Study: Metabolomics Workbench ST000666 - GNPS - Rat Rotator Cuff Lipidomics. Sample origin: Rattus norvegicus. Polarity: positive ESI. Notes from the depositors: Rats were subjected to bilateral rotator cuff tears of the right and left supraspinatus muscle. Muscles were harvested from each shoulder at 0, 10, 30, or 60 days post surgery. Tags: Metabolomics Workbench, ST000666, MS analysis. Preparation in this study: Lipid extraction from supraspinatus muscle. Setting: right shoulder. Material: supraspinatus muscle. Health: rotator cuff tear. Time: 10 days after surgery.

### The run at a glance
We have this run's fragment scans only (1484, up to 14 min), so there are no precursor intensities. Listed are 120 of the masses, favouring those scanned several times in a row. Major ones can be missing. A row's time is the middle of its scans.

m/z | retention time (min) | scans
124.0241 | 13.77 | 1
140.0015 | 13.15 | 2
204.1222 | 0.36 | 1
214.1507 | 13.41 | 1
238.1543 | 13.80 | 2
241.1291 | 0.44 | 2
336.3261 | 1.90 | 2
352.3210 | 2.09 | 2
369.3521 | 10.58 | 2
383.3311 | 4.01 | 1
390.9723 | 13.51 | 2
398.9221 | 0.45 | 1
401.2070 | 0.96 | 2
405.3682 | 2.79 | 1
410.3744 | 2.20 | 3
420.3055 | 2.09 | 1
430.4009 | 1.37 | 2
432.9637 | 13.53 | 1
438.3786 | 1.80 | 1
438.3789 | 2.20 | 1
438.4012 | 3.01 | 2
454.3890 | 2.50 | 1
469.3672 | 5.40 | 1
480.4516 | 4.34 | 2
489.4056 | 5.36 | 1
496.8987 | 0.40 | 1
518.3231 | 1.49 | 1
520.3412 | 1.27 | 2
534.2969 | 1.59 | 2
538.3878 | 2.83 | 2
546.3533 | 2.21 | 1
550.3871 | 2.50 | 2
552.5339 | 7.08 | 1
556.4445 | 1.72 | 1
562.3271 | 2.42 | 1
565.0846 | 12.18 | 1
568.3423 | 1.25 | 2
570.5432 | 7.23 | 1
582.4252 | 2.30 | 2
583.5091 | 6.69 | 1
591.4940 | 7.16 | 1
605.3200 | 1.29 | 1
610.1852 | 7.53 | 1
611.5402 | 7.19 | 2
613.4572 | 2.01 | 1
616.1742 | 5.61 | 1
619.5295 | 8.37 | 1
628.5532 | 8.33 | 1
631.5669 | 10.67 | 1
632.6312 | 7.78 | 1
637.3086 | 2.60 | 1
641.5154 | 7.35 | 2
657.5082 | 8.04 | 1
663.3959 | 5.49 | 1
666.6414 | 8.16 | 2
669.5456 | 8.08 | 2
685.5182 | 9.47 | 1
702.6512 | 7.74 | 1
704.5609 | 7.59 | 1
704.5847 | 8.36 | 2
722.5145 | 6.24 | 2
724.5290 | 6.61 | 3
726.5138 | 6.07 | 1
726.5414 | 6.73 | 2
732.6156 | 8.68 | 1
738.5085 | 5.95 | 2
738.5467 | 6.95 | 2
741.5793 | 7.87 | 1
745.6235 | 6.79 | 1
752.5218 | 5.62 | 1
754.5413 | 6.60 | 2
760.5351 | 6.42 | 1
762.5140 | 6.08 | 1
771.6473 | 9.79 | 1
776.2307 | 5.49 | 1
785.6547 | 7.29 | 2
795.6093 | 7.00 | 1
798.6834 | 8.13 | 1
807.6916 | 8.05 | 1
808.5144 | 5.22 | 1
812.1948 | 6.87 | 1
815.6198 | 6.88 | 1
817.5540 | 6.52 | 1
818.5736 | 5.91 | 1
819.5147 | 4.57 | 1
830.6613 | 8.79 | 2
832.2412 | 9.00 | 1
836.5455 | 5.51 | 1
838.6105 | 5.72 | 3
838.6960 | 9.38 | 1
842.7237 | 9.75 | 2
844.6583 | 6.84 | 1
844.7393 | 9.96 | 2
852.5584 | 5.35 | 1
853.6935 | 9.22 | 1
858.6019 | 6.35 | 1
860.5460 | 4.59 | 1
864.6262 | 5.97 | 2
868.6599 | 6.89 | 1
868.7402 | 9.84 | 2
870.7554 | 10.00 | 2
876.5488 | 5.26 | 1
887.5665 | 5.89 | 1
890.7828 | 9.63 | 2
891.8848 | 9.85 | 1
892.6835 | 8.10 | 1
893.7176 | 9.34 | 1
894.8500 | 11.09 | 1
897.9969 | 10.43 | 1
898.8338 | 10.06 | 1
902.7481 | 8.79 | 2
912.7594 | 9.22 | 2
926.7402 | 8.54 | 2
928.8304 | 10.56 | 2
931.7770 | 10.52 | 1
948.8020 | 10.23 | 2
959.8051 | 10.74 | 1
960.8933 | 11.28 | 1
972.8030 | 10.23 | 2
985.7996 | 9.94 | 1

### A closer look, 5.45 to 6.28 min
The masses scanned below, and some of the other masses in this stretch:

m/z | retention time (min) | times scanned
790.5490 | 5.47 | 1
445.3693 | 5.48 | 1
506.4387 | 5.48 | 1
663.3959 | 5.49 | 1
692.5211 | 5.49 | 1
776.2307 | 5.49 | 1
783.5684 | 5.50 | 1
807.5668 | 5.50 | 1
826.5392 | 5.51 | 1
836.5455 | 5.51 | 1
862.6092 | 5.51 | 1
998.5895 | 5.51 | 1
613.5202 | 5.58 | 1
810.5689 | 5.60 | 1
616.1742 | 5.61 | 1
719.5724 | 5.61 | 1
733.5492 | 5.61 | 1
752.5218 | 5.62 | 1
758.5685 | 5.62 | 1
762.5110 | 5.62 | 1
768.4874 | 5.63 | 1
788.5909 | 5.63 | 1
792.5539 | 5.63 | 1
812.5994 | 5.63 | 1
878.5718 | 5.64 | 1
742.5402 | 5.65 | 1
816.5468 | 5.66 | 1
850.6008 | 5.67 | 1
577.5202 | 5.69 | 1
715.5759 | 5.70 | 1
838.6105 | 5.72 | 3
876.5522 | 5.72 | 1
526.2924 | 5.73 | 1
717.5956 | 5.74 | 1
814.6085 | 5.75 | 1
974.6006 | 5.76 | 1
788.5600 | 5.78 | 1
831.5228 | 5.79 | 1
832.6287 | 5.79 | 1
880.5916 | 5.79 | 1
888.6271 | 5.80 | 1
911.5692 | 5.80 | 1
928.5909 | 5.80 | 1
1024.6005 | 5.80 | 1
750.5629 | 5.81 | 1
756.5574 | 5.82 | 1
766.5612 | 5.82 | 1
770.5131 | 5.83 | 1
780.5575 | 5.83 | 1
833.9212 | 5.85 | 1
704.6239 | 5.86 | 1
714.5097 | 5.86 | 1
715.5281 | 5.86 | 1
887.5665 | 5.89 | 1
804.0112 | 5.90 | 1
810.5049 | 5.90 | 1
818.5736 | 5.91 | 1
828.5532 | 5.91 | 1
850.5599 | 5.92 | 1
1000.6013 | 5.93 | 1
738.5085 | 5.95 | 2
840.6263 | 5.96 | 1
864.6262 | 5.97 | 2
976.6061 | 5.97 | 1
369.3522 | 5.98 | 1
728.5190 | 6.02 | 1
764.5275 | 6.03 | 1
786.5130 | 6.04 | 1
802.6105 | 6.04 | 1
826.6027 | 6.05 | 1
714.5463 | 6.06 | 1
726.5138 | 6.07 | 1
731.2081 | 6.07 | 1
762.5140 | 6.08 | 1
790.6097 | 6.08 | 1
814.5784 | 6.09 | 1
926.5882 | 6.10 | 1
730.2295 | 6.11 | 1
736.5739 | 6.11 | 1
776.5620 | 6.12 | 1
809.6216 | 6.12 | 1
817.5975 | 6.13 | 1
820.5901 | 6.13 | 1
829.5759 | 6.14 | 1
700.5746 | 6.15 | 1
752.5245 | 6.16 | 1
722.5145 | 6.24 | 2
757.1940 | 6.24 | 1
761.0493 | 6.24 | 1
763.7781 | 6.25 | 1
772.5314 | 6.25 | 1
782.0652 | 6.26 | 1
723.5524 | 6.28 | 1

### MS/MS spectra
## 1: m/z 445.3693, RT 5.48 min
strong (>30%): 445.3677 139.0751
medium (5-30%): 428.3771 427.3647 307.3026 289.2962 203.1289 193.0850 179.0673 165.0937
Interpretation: Best ion formula, uncertain: C29H49O3+.

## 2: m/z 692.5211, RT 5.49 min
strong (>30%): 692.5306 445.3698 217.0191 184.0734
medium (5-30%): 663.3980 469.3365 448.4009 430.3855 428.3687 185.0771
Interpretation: Lipid: PC 29:0 (C37H74NO8P, [M+H]+).
Peak assignments:
  184.0734 C5H15NO4P+
  448.4009 C25H54NO5+
  692.5306 C37H75NO8P+ precursor

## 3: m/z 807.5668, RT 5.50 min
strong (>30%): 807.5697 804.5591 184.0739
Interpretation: Best ion formula, uncertain: C45H80N2O8P+. Some main peaks are unassigned, so the spectrum may be mixed.

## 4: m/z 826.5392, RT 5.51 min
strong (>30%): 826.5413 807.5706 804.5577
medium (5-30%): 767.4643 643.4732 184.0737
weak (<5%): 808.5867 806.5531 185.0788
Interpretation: The ion is C46H78NNaO8P+. This scan alone may not settle the call.

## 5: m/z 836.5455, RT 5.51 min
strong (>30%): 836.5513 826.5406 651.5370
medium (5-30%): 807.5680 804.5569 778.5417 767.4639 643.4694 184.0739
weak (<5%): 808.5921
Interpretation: phosphatidylserine; PS 40:6; C46H78NO10P; [M+H]+.
Peak assignments:
  643.4694 C36H68O7P+ loss of C10H11NO3
  778.5417 C44H77NO8P+ loss of C2H2O2
  836.5513 C46H79NO10P+ precursor

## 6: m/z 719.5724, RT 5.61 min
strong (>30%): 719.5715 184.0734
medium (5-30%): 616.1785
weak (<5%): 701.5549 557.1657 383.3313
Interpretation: Likely formula C39H79N2O7P ([M+H]+, ion C39H80N2O7P+).
Peak assignments:
  184.0734 C5H15NO4P+
  383.3313 C27H43O+
  719.5715 C39H80N2O7P+ precursor

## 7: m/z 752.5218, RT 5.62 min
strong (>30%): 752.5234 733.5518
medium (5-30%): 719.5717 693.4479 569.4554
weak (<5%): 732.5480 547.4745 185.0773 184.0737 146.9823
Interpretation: Best ion formula, uncertain: C42H75NO8P+. This scan alone may not settle the call.

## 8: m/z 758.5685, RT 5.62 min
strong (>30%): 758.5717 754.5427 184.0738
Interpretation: Best ion formula, uncertain: C42H81NO8P+. Some main peaks are unassigned, so the spectrum may be mixed.

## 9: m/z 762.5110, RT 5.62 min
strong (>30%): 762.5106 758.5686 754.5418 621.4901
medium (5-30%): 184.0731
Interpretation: Best ion formula, uncertain: C43H73NO8P+. This scan alone may not settle the call.

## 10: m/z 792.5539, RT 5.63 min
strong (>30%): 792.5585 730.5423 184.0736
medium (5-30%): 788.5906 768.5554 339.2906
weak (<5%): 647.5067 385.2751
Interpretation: Best ion formula, uncertain: C45H79NO8P+.

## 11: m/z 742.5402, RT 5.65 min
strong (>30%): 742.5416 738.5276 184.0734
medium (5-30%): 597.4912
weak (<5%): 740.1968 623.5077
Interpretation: Best ion formula, uncertain: C41H77NO8P+.
Peak assignments:
  184.0734 C5H15NO4P+
  597.4912 C39H65O4+
  742.5416 C41H77NO8P+ precursor

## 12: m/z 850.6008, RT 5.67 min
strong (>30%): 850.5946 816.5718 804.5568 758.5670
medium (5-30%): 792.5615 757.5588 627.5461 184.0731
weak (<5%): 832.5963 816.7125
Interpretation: Tentatively the lipid PC 40:6;O (C48H84NO9P, [M+H]+). This scan alone may not settle the call.
Peak assignments:
  184.0731 C5H15NO4P+
  757.5588 C46H78O6P+ loss of C2H7NO3
  758.5670 C46H79O6P+•
  804.5568 C46H79NO8P+ loss of C2H6O
  816.5718 C48H81O8P+•
  850.5946 C48H85NO9P+ precursor

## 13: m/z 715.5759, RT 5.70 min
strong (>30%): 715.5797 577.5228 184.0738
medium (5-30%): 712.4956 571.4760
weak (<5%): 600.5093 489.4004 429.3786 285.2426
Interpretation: sphingomyelin; SM 35:2;O2; C40H79N2O6P; [M+H]+.
Peak assignments:
  184.0738 C5H15NO4P+
  715.5797 C40H80N2O6P+ precursor

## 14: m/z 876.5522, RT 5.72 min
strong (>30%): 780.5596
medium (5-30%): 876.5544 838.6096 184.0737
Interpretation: Best ion formula, uncertain: C50H80NNaO8P+.

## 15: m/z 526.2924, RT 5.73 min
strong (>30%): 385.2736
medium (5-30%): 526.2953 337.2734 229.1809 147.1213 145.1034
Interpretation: Fragments are those of a lysophosphatidylethanolamine. Mass fits LPE 22:6, C27H44NO7P, as [M+H]+.
Peak assignments:
  229.1809 C13H25O3+
  337.2734 C21H37O3+ loss of C6H8NO4P
  526.2953 C27H45NO7P+ precursor

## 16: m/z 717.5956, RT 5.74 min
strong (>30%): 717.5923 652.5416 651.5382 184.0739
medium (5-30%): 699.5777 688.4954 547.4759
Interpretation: Best ion formula, uncertain: C40H82N2O6P+. This scan alone may not settle the call.

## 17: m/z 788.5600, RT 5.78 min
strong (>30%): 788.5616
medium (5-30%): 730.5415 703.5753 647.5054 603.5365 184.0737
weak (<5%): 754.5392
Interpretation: Lipid: PC O-38:8 (C46H78NO7P, [M+H]+).
Peak assignments:
  184.0737 C5H15NO4P+
  603.5365 C39H71O4+ loss of C7H8NO3P
  788.5616 C46H79NO7P+ precursor

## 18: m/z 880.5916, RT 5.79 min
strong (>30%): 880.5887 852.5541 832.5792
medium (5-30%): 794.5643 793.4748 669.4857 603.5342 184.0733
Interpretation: The ion is C45H87NO13P+. This scan alone may not settle the call.

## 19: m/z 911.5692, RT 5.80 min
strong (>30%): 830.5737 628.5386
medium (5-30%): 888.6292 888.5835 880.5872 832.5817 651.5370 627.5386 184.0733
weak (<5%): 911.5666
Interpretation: Best ion formula, uncertain: C49H84O13P+. This scan alone may not settle the call.

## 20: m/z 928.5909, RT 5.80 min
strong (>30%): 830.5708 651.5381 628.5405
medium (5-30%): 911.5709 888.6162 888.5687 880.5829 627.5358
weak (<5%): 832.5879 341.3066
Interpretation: The ion is C49H87NO13P+. Likely class: Glycerophospholipids.
Peak assignments:
  341.3066 C21H41O3+
  627.5358 C41H71O4+
  651.5381 C43H71O4+
  830.5708 C48H81NO8P+
  832.5879 C48H83NO8P+ loss of CH4O5
  911.5709 C49H84O13P+ loss of NH3

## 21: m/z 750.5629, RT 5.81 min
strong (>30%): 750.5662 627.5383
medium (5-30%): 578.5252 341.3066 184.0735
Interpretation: Best ion formula, uncertain: C40H81NO9P+. This scan alone may not settle the call.
Peak assignments:
  184.0735 C5H15NO4P+
  341.3066 C21H41O3+
  750.5662 C40H81NO9P+ precursor

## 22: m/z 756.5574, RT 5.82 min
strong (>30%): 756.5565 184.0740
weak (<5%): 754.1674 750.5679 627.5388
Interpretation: Level 3: PC 34:3 | C42H78NO8P | [M+H]+. Sum composition; the individual chains are not resolved.
Peak assignments:
  184.0740 C5H15NO4P+
  627.5388 C41H71O4+
  756.5565 C42H79NO8P+ precursor

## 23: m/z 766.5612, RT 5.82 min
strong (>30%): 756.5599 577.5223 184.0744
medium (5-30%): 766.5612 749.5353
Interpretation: Best ion formula, uncertain: C40H81NO10P+.
Peak assignments:
  184.0744 C5H15NO4P+
  577.5223 C37H69O4+
  749.5353 C40H78O10P+ loss of NH3
  766.5612 C40H81NO10P+ precursor

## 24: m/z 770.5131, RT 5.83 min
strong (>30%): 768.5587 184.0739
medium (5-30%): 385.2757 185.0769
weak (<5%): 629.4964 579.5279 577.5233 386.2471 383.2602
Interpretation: Best ion formula, uncertain: C45H73NO7P+.

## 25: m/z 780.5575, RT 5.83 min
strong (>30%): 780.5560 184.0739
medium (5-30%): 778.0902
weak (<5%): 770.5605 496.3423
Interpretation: Fragments are those of a phosphatidylcholine. Mass fits PC 36:5, C44H78NO8P, as [M+H]+.
Peak assignments:
  184.0739 C5H15NO4P+
  496.3423 C24H51NO7P+
  780.5560 C44H79NO8P+ precursor

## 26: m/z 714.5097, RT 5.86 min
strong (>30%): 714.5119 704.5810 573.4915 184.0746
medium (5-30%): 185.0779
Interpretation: Best ion formula, uncertain: C39H73NO8P+.
Peak assignments:
  184.0746 C5H15NO4P+
  573.4915 C37H65O4+ loss of C2H8NO4P
  714.5119 C39H73NO8P+ precursor

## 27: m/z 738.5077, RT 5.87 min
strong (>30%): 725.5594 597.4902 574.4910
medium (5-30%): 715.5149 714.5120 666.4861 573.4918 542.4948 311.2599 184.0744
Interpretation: The ion is C41H73NO8P+.
Peak assignments:
  184.0744 C5H15NO4P+
  311.2599 C19H35O3+
  542.4948 C36H64NO2+ loss of C5H9O6P
  597.4902 C39H65O4+ loss of C2H8NO4P
  666.4861 C38H69NO6P+ loss of C3H4O2

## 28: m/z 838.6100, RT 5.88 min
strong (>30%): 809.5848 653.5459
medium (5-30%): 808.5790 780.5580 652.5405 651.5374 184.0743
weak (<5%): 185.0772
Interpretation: Best ion formula, uncertain: C46H85N3O8P+. This ion alone may not settle the call.
Peak assignments:
  184.0743 C5H15NO4P+
  780.5580 C44H79NO8P+ loss of C2H6N2
  809.5848 C45H82N2O8P+ loss of CH3N

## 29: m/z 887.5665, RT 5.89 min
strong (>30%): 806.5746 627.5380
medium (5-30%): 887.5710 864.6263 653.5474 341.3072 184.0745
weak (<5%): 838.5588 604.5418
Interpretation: Likely formula C47H83O13P ([M+H]+, ion C47H84O13P+). This scan alone may not settle the call.
Peak assignments:
  341.3072 C21H41O3+
  627.5380 C41H71O4+
  887.5710 C47H84O13P+ precursor

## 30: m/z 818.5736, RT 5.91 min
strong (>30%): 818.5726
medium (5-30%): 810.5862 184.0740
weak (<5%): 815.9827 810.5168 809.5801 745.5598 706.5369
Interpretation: Best ion formula, uncertain: C47H81NO8P+.
Peak assignments:
  184.0740 C5H15NO4P+
  818.5726 C47H81NO8P+ precursor

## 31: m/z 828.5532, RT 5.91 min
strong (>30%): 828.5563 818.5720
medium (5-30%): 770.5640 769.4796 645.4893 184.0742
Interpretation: Best ion formula, uncertain: C46H80NNaO8P+. This scan alone may not settle the call.

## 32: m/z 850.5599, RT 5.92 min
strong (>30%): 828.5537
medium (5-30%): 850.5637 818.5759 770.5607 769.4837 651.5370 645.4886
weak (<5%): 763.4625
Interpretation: Best ion formula, uncertain: C47H81NO10P+. This scan alone may not settle the call. Some main peaks are unassigned, so the spectrum may be mixed.

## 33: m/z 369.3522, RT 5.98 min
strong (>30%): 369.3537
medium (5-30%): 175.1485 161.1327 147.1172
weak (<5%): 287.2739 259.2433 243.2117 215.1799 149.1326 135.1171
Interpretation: The ion is C27H45+.
Peak assignments:
  135.1171 C10H15+
  147.1172 C11H15+
  149.1326 C11H17+
  161.1327 C12H17+
  175.1485 C13H19+ loss of C14H26
  215.1799 C16H23+ loss of C11H22
  243.2117 C18H27+ loss of C9H18
  259.2433 C19H31+ loss of C8H14
  287.2739 C21H35+ loss of C6H10
  369.3537 C27H45+ precursor

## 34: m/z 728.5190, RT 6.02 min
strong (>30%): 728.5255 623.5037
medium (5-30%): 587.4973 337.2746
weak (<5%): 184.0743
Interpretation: Best ion formula, uncertain: C40H73NO8P+. The selected precursor is its M+2 isotope peak.

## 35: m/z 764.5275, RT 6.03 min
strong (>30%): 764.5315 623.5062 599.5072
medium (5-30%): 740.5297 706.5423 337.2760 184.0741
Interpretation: Precursor ion composition C43H75NO8P+; no structure assigned.
Peak assignments:
  184.0741 C5H15NO4P+
  337.2760 C21H37O3+
  599.5072 C39H67O4+ loss of C4H8NO4P
  623.5062 C41H67O4+ loss of C2H8NO4P
  764.5315 C43H75NO8P+ precursor

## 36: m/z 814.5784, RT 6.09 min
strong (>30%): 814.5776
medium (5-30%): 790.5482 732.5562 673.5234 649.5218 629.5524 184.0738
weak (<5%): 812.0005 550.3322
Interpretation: Tentatively the lipid PC O-40:8;O (C48H82NO8P, [M+H-H2O]+).
Peak assignments:
  184.0738 C5H15NO4P+
  629.5524 C41H73O4+ loss of C7H8NO3P
  673.5234 C45H69O4+
  814.5776 C48H81NO7P+ precursor

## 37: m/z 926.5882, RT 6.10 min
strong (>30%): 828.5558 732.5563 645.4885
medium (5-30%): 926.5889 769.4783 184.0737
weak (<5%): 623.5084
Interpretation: Best ion formula, uncertain: C51H86NNaO10P+. This ion alone may not settle the call.
Peak assignments:
  769.4783 C43H71NaO8P+ loss of C8H15NO2
  926.5889 C51H86NNaO10P+ precursor

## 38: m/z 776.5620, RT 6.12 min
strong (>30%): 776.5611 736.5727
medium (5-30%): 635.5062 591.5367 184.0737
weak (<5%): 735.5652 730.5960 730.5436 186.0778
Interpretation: Best ion formula, uncertain: C45H79NO7P+. This scan alone may not settle the call.

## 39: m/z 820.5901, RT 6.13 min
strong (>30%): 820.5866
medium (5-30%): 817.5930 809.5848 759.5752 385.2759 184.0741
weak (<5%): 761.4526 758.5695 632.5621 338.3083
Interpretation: Best ion formula, uncertain: C47H83NO8P+. This scan alone may not settle the call.

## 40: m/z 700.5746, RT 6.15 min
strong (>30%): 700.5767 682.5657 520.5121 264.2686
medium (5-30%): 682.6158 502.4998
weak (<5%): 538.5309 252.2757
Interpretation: Level 3: HexCer 18:1;O2/16:0 | C40H77NO8 | [M+H]+. Double-bond positions are not determined.
Peak assignments:
  264.2686 C18H34N+
  502.4998 C34H64NO+ loss of C6H14O7
  520.5121 C34H66NO2+ loss of C6H12O6
  682.5657 C40H76NO7+ loss of H2O
  700.5767 C40H78NO8+ precursor

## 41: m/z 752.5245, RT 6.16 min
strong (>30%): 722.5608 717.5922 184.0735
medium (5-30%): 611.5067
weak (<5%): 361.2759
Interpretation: The ion is C42H75NO8P+.

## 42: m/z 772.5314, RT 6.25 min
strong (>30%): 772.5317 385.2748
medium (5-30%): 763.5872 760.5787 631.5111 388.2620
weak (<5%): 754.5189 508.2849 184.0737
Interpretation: Tentatively the lipid PE O-40:9 (C45H74NO7P, [M+H]+).
Peak assignments:
  385.2748 C25H37O3+
  388.2620 C20H39NO4P+
  508.2849 C27H43NO6P+
  631.5111 C43H67O3+ loss of C2H8NO4P
  772.5317 C45H75NO7P+ precursor

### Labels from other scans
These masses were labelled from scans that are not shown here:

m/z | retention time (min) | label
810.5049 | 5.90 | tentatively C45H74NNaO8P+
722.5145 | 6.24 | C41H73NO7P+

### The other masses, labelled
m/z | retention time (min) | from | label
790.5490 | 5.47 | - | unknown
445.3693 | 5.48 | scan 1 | tentatively C29H49O3+
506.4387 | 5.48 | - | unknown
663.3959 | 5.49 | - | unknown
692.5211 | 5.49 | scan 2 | PC 29:0, C37H74NO8P [M+H]+
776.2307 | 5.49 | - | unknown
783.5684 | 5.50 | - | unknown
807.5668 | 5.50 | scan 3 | tentatively C45H80N2O8P+ (the spectrum may be mixed)
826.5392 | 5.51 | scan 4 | probably C46H78NNaO8P+
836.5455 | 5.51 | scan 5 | PS 40:6, C46H78NO10P [M+H]+
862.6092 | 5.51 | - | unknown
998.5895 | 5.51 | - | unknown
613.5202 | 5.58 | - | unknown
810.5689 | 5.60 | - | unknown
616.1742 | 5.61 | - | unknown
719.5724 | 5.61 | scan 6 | probably C39H79N2O7P [M+H]+
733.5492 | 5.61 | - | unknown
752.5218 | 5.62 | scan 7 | tentatively C42H75NO8P+
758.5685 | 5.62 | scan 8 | tentatively C42H81NO8P+ (the spectrum may be mixed)
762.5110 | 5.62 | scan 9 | tentatively C43H73NO8P+
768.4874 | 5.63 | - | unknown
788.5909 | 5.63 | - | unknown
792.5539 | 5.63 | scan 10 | tentatively C45H79NO8P+
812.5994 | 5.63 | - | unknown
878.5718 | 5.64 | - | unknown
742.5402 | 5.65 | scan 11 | tentatively C41H77NO8P+
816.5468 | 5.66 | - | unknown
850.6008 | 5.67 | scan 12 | tentatively PC 40:6;O, C48H84NO9P [M+H]+
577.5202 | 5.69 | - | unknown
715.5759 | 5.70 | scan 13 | SM 35:2;O2, C40H79N2O6P [M+H]+
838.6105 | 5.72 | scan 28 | tentatively C46H85N3O8P+
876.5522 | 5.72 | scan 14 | tentatively C50H80NNaO8P+
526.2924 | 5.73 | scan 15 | LPE 22:6, C27H44NO7P [M+H]+
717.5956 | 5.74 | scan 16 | tentatively C40H82N2O6P+
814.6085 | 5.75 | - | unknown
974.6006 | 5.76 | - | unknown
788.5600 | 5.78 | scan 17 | PC O-38:8, C46H78NO7P [M+H]+
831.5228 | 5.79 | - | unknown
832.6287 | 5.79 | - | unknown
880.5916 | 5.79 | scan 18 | probably C45H87NO13P+
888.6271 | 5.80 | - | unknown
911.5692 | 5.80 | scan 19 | tentatively C49H84O13P+
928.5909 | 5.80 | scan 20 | C49H87NO13P+
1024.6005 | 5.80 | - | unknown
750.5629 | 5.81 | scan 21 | tentatively C40H81NO9P+
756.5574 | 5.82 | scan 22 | PC 34:3, C42H78NO8P [M+H]+
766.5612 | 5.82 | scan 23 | tentatively C40H81NO10P+
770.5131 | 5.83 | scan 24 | tentatively C45H73NO7P+
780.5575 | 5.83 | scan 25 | PC 36:5, C44H78NO8P [M+H]+
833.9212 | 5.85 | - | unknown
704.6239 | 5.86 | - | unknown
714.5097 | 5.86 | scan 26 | tentatively C39H73NO8P+
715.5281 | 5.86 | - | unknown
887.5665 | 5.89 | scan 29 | probably C47H83O13P [M+H]+
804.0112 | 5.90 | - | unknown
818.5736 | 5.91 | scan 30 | tentatively C47H81NO8P+
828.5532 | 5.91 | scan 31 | tentatively C46H80NNaO8P+
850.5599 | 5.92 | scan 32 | tentatively C47H81NO10P+ (the spectrum may be mixed)
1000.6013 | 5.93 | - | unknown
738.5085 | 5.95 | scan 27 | C41H73NO8P+
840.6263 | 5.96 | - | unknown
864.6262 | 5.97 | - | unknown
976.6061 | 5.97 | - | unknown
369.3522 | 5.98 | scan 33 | C27H45+
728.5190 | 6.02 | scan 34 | perhaps an isotope peak of C40H73NO8P+
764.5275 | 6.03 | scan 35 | C43H75NO8P+
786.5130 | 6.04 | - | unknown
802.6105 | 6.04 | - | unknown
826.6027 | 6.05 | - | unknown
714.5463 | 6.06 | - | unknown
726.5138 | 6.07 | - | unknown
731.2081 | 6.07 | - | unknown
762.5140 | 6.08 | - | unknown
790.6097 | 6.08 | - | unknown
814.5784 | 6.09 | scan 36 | tentatively PC O-40:8;O, C48H82NO8P [M+H-H2O]+
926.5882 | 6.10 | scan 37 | tentatively C51H86NNaO10P+
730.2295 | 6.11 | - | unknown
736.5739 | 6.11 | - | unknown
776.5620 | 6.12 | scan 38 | tentatively C45H79NO7P+
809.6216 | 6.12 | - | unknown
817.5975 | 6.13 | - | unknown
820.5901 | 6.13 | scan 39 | tentatively C47H83NO8P+
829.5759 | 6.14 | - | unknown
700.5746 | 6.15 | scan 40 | HexCer 18:1;O2/16:0, C40H77NO8 [M+H]+
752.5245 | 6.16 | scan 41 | probably C42H75NO8P+
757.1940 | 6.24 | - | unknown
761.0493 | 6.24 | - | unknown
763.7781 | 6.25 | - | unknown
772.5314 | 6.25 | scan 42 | tentatively PE O-40:9, C45H74NO7P [M+H]+
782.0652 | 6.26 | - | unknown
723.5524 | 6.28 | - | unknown